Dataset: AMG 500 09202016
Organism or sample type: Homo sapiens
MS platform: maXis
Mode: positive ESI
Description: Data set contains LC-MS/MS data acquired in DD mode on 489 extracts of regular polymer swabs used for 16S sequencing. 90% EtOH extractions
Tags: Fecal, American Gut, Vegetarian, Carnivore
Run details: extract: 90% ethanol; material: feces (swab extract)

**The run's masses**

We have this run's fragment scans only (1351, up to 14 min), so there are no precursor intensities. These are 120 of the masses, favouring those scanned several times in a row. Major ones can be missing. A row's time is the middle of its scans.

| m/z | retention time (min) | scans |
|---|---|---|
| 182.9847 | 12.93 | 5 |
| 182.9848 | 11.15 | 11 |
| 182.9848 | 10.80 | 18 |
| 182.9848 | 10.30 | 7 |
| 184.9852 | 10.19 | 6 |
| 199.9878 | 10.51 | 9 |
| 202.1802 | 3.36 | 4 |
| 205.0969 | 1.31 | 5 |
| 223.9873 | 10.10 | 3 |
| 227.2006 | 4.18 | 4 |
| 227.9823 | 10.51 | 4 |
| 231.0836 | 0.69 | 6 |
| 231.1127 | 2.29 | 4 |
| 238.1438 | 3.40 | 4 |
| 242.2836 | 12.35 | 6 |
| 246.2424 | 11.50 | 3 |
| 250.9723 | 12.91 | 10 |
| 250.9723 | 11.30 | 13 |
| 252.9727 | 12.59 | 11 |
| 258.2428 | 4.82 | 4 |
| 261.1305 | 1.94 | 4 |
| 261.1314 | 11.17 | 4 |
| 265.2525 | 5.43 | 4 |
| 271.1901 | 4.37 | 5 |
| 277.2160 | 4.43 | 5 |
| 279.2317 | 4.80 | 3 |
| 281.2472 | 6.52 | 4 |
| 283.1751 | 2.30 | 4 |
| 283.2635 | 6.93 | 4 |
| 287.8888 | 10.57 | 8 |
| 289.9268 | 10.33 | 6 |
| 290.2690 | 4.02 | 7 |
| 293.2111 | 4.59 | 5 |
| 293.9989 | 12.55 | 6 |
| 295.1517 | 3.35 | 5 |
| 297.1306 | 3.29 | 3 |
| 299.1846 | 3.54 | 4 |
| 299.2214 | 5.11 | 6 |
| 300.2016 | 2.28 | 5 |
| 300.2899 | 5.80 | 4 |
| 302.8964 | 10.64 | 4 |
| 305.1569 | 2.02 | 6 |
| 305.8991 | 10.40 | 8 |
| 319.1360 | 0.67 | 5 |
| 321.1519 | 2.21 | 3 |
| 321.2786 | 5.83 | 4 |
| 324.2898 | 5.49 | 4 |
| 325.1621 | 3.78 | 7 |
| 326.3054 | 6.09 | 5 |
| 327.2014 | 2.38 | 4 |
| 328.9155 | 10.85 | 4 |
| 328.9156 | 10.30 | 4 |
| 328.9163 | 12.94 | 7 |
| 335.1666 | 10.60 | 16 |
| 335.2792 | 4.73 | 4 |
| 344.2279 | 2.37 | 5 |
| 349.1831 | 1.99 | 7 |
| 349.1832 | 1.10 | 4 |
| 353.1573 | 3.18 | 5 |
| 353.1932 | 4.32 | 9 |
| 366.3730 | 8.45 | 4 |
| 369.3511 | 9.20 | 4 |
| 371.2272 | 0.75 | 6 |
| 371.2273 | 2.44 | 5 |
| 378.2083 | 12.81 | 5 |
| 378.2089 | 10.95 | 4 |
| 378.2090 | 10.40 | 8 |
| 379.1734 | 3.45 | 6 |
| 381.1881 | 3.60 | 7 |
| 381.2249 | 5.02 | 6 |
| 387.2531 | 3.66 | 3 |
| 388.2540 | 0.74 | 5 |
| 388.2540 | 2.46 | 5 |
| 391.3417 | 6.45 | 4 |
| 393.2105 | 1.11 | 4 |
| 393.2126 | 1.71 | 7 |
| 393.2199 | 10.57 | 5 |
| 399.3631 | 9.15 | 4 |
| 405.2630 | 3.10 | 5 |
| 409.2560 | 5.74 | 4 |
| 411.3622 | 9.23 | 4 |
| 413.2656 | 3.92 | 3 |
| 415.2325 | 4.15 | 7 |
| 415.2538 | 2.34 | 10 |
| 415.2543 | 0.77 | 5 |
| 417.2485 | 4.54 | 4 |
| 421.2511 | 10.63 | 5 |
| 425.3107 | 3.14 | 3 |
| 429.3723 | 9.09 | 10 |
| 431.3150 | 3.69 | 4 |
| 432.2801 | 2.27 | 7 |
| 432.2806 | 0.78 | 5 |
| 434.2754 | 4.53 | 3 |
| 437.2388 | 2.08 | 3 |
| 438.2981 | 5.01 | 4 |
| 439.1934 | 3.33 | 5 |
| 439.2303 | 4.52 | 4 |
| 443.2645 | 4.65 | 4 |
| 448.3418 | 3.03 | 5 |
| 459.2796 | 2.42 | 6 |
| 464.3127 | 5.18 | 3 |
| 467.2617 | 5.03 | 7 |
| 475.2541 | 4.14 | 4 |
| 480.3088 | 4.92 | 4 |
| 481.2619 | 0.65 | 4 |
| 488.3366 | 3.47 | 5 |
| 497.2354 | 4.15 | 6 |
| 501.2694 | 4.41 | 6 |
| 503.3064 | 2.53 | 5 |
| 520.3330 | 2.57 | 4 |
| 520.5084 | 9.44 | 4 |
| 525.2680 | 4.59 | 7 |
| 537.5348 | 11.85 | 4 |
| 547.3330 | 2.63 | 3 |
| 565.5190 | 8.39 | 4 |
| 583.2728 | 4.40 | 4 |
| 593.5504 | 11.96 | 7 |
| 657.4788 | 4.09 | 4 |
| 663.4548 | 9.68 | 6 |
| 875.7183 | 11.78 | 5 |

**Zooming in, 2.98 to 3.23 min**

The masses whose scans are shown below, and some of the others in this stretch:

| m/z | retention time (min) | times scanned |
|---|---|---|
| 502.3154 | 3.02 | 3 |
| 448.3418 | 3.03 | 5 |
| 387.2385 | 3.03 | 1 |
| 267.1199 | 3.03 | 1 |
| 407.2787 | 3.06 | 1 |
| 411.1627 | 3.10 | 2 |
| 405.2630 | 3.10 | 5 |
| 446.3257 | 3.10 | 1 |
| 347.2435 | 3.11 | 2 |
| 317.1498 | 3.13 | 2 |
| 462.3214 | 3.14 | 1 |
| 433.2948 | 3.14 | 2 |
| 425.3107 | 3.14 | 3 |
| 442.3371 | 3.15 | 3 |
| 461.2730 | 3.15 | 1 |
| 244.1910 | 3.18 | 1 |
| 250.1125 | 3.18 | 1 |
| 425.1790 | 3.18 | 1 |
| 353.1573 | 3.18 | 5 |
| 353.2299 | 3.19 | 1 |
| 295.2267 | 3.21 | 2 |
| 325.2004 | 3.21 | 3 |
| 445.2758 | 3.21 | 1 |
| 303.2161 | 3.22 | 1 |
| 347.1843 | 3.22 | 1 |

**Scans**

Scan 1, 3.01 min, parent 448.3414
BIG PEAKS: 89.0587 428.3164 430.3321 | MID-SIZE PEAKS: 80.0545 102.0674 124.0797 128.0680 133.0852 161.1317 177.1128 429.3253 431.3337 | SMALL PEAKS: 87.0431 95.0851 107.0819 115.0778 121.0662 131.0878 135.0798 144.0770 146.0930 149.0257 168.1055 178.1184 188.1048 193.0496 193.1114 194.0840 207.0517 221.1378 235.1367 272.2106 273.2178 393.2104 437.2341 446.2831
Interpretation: Ion formula C27H46NO4+; adduct and structure open.

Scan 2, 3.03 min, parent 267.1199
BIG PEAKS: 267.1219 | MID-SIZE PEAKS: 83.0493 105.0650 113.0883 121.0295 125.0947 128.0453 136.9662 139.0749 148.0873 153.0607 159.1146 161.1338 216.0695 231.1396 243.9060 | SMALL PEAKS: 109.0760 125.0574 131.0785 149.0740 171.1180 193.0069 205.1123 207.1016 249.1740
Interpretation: Fragments with one fitting formula: 109.0760 C6H9N2+, 105.0650 C3H9N2O2+, 83.0493 C5H7O+. Formula: undetermined. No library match.

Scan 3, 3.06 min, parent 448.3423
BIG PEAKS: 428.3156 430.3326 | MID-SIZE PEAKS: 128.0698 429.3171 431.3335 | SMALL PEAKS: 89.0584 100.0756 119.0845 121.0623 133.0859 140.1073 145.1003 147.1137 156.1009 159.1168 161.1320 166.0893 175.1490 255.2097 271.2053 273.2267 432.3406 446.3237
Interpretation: Ion formula C27H46NO4+; adduct and structure open.

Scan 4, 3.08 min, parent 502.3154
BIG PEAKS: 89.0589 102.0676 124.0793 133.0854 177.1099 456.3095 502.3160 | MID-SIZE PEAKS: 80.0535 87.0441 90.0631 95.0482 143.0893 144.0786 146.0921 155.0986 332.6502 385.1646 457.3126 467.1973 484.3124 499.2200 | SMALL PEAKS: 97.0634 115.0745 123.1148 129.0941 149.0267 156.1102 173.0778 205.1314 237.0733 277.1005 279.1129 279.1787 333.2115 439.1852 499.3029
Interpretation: Likely formula C29H43NO6 ([M+H]+, ion C29H44NO6+). A better scan would help confirm this.
Annotated peaks: m/z 87.0441 C4H7O2+; m/z 95.0482 C6H7O+; m/z 115.0745 C6H11O2+; m/z 279.1787 C13H27O6+; m/z 456.3095 C28H42NO4+ loss of CH2O2; m/z 502.3160 C29H44NO6+ precursor

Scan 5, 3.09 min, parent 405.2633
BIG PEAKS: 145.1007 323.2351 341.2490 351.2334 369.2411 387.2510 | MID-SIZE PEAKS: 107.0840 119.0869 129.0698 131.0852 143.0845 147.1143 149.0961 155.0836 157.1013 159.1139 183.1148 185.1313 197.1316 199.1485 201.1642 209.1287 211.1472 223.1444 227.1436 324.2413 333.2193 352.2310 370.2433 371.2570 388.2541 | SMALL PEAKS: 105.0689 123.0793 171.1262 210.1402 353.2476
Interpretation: Likely formula C24H36O5 ([M+H]+, ion C24H37O5+). Class: Steroids and steroid derivatives.
Annotated peaks: m/z 105.0689 C8H9+; m/z 123.0793 C8H11O+; m/z 129.0698 C10H9+; m/z 131.0852 C10H11+; m/z 143.0845 C11H11+; m/z 145.1007 C11H13+; m/z 149.0961 C10H13O+; m/z 157.1013 C12H13+; m/z 185.1313 C14H17+; m/z 197.1316 C15H17+; m/z 211.1472 C16H19+; m/z 323.2351 C23H31O+; m/z 333.2193 C24H29O+; m/z 369.2411 C24H33O3+ loss of 2 H2O; m/z 387.2510 C24H35O4+ loss of H2O
Possible structures for C24H36O5 [M+H]+ (probability): 7beta-hydroxy-3,12-dioxo-5beta-cholan-24-oate, CC(CCC(=O)O)C1CCC2C3C(O)CC4CC(=O)CCC4(C)C3CC(=O)C12C (15%); 3alpha-Hydroxy-11,12-dioxo-5beta-cholan-24-oic Acid, CC(CCC(=O)O)C1CCC2C3CCC4CC(O)CCC4(C)C3C(=O)C(=O)C12C (5%); not listed (80%)

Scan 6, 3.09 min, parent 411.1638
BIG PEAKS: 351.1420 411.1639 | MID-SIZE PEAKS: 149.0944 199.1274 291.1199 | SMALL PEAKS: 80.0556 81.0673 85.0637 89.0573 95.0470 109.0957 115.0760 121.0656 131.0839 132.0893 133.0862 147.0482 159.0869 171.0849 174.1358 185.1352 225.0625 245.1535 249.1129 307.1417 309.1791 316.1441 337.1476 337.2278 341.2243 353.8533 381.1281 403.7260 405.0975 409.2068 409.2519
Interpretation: Neutral losses: C2H4O2 to 351.1420. Formula: undetermined. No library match.

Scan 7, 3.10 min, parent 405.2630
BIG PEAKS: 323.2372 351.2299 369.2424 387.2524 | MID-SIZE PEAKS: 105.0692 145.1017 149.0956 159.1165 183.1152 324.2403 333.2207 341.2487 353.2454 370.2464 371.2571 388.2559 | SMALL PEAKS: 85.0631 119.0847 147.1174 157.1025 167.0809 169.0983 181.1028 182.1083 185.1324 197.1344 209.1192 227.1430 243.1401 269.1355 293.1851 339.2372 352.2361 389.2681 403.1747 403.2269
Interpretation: Likely formula C24H36O5 ([M+H]+, ion C24H37O5+). Class: Steroids and steroid derivatives.
Annotated peaks: m/z 105.0692 C8H9+; m/z 119.0847 C9H11+; m/z 149.0956 C10H13O+; m/z 159.1165 C12H15+; m/z 183.1152 C14H15+; m/z 185.1324 C14H17+; m/z 227.1430 C16H19O+; m/z 333.2207 C24H29O+; m/z 351.2299 C24H31O2+ loss of 3 H2O; m/z 369.2424 C24H33O3+ loss of 2 H2O; m/z 387.2524 C24H35O4+ loss of H2O
Possible structures for C24H36O5 [M+H]+ (probability): 7beta-hydroxy-3,12-dioxo-5beta-cholan-24-oate, CC(CCC(=O)O)C1CCC2C3C(O)CC4CC(=O)CCC4(C)C3CC(=O)C12C (19%); 3alpha-Hydroxy-1,7-dioxo-5beta-cholan-24-oic Acid, CC(CCC(=O)O)C1CCC2C3C(=O)CC4CC(O)CC(=O)C4(C)C3CCC12C (5%); 6,7-diketolithocholic acid, CC(CCC(=O)O)C1CCC2C3C(=O)C(=O)C4CC(O)CCC4(C)C3CCC12C (5%); 2beta,3beta-Dihydroxy-6-oxo-5alpha-chol-7-en-24-oic acid, CC(CCC(=O)O)C1CCC2C3=CC(=O)C4CC(O)C(O)CC4(C)C3CCC21C (3%); not listed (68%)

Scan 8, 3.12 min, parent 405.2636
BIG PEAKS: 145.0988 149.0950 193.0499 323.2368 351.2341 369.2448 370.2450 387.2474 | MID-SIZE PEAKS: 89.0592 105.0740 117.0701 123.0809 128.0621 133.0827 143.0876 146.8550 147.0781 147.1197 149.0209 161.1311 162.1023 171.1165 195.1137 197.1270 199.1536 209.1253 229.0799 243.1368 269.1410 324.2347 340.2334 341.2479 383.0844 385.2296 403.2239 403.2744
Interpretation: Likely formula C24H36O5 ([M+H]+, ion C24H37O5+).

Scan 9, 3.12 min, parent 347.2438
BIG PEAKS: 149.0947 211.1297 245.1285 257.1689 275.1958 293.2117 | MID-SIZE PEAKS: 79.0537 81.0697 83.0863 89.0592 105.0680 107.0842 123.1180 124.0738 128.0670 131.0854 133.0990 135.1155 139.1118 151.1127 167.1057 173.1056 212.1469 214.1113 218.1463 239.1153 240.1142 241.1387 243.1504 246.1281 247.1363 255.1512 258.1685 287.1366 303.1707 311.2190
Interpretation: Ion formula probably C18H35O6+. A better scan would help confirm this. Some main peaks are unassigned, so the spectrum may be mixed.

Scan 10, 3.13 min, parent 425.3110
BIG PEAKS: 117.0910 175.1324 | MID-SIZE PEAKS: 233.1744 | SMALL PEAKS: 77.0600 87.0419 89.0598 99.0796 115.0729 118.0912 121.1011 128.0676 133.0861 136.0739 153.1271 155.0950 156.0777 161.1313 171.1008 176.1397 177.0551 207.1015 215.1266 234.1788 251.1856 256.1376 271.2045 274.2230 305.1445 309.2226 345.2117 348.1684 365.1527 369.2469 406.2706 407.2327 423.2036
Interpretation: [M+H]+ of C21H44O8; best candidate, uncertain: PPG (7), CC(O)COC(C)COC(C)COC(C)COC(C)COC(C)COC(C)CO. Class: Organooxygen compounds.
Annotated peaks: m/z 77.0600 C3H9O2+; m/z 89.0598 C4H9O2+; m/z 99.0796 C6H11O+; m/z 117.0910 C6H13O2+; m/z 121.1011 C9H13+; m/z 133.0861 C6H13O3+; m/z 161.1313 C12H17+; m/z 175.1324 C9H19O3+; m/z 233.1744 C12H25O4+
Possible structures for C21H44O8 [M+H]+ (probability): PPG (7), CC(O)COC(C)COC(C)COC(C)COC(C)COC(C)COC(C)CO (64%); CC(O)COCC(C)OCC(C)OCC(C)OCC(C)OCC(C)OCC(C)O (7%); OCCCOCCCOCCCOCCCOCCCOCCCOCCCO (6%); not listed (23%)

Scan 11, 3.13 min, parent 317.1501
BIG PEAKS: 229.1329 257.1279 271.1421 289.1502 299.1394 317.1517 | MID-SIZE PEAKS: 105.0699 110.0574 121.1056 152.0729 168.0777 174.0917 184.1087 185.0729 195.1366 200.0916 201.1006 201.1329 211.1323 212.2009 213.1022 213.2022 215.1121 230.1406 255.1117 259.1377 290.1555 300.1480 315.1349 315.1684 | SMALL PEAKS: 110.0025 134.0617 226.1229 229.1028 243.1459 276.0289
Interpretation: Ion formula probably C17H21N2O4+.

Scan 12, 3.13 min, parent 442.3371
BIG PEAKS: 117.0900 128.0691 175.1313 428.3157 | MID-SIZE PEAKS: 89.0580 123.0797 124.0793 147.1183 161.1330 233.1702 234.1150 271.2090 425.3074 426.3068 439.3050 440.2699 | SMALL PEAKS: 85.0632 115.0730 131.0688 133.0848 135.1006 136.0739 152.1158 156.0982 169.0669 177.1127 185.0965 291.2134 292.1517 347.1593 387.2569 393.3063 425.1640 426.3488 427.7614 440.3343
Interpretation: Appears at about the same time as scan 10, and the two masses fit one molecule, C21H44O8, as [M+H]+ there and [M+NH4]+ here. Likely PPG (7), CC(O)COC(C)COC(C)COC(C)COC(C)COC(C)COC(C)CO or a close isomer (C21H44O8, [M+NH4]+).

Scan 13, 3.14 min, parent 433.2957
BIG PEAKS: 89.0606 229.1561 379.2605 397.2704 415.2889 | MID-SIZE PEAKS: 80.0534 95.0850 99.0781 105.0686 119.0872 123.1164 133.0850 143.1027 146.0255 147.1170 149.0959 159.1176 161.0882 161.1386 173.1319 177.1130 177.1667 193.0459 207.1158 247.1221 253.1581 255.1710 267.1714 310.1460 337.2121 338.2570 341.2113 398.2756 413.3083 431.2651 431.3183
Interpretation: Ion formula probably C26H41O5+.

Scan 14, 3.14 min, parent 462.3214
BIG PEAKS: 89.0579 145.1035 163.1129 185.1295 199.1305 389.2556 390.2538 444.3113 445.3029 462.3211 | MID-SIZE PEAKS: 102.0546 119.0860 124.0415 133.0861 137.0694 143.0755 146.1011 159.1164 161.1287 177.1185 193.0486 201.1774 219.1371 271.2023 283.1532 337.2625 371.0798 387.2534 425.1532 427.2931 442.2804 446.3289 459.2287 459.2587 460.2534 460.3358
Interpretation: Ion formula C27H44NO5+; adduct and structure open.

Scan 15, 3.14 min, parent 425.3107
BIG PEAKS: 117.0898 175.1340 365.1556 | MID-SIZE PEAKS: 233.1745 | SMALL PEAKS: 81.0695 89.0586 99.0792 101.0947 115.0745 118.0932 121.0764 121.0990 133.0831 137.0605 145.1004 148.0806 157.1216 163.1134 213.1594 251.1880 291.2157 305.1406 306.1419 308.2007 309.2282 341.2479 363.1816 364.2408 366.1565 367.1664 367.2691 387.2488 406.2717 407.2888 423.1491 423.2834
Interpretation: Comes out with scan 12, and together they fit one molecule, C21H44O8, as [M+NH4]+ there and [M+H]+ here. [M+H]+ of C21H44O8, probably PPG (7), CC(O)COC(C)COC(C)COC(C)COC(C)COC(C)COC(C)CO. A better scan would help confirm this.
Annotated peaks: m/z 89.0586 C4H9O2+ (piece *COC(C)CO); m/z 99.0792 C6H11O+; m/z 115.0745 C6H11O2+; m/z 117.0898 C6H13O2+; m/z 145.1004 C11H13+; m/z 233.1745 C12H25O4+
Possible structures for C21H44O8 [M+H]+ (probability): PPG (7), CC(O)COC(C)COC(C)COC(C)COC(C)COC(C)COC(C)CO (73%); not listed (27%)

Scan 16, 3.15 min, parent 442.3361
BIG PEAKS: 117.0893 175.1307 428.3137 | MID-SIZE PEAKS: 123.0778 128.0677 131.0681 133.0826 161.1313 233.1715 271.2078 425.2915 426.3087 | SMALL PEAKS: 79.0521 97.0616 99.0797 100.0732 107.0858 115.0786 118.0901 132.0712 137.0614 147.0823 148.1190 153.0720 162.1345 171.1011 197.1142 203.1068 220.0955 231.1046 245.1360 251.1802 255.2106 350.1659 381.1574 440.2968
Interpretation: Elutes with scan 10, and the two masses fit one molecule, C21H44O8, as [M+H]+ there and [M+NH4]+ here. From this scan alone: Fragments with one fitting formula: 171.1011 C9H15O3+, 99.0797 C6H11O+. Formula: undetermined. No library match.

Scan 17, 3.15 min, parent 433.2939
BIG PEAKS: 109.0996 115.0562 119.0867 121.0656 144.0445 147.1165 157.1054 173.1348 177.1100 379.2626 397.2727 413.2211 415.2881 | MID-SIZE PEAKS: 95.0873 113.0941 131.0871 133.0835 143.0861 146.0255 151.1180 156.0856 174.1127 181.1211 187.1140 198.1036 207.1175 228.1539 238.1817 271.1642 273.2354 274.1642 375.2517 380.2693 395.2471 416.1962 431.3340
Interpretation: Neutral losses: 2 H2O to 397.2727. Fragments with one fitting formula: 147.1165 C11H15+. Formula: undetermined. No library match.

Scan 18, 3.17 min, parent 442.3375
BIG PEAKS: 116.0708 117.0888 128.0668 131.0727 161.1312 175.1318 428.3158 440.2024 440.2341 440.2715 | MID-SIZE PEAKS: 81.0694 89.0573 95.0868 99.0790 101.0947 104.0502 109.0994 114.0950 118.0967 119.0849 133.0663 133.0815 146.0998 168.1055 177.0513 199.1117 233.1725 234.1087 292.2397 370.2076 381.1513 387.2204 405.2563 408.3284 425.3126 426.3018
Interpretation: Comes out with scan 10, and the two masses fit one molecule, C21H44O8, as [M+H]+ there and [M+NH4]+ here. That would make the ion C21H48NO8+.

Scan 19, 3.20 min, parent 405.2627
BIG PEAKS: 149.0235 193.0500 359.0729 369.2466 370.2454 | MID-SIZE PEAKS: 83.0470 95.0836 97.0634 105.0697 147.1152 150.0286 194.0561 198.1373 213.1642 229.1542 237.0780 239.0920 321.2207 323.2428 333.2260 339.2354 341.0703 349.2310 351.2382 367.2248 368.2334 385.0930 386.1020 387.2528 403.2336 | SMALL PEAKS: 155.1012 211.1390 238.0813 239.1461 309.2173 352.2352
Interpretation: Ion formula probably C24H37O5+.

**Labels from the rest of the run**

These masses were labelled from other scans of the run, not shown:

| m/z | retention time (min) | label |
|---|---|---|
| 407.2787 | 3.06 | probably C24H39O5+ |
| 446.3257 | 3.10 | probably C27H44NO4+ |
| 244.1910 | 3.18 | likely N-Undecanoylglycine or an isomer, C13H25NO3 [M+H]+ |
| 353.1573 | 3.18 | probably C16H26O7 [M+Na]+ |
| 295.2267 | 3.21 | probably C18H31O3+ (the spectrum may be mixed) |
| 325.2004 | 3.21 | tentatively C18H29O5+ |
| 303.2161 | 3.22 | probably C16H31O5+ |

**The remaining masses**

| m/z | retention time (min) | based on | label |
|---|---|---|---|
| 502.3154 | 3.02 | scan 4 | probably C29H43NO6 [M+H]+ |
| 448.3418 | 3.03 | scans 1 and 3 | probably C27H46NO4+ |
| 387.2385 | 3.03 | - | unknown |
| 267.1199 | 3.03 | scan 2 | unknown |
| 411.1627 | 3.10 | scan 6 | unknown |
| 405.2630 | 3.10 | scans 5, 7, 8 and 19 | probably C24H36O5 [M+H]+ |
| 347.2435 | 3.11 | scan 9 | tentatively C18H35O6+ (the spectrum may be mixed) |
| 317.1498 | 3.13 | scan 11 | tentatively C17H21N2O4+ |
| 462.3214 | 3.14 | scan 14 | probably C27H44NO5+ |
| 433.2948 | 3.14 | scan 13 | tentatively C26H41O5+ |
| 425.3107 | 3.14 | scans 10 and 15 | likely PPG (7), C21H44O8 [M+H]+, usually a lab contaminant |
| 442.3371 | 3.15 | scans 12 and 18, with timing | probably [M+NH4]+ of the molecule that gives 425.3107 (likely PPG (7)), usually a lab contaminant |
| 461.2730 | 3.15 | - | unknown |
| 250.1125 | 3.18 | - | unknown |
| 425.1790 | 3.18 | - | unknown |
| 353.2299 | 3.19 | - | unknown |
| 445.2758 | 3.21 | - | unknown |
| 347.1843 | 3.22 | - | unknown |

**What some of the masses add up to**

- At 3.14 min, 2 masses probably come from one molecule, likely PPG (7) (C21H44O8), usually a lab contaminant: 425.3107 [M+H]+ and 442.3371 [M+NH4]+.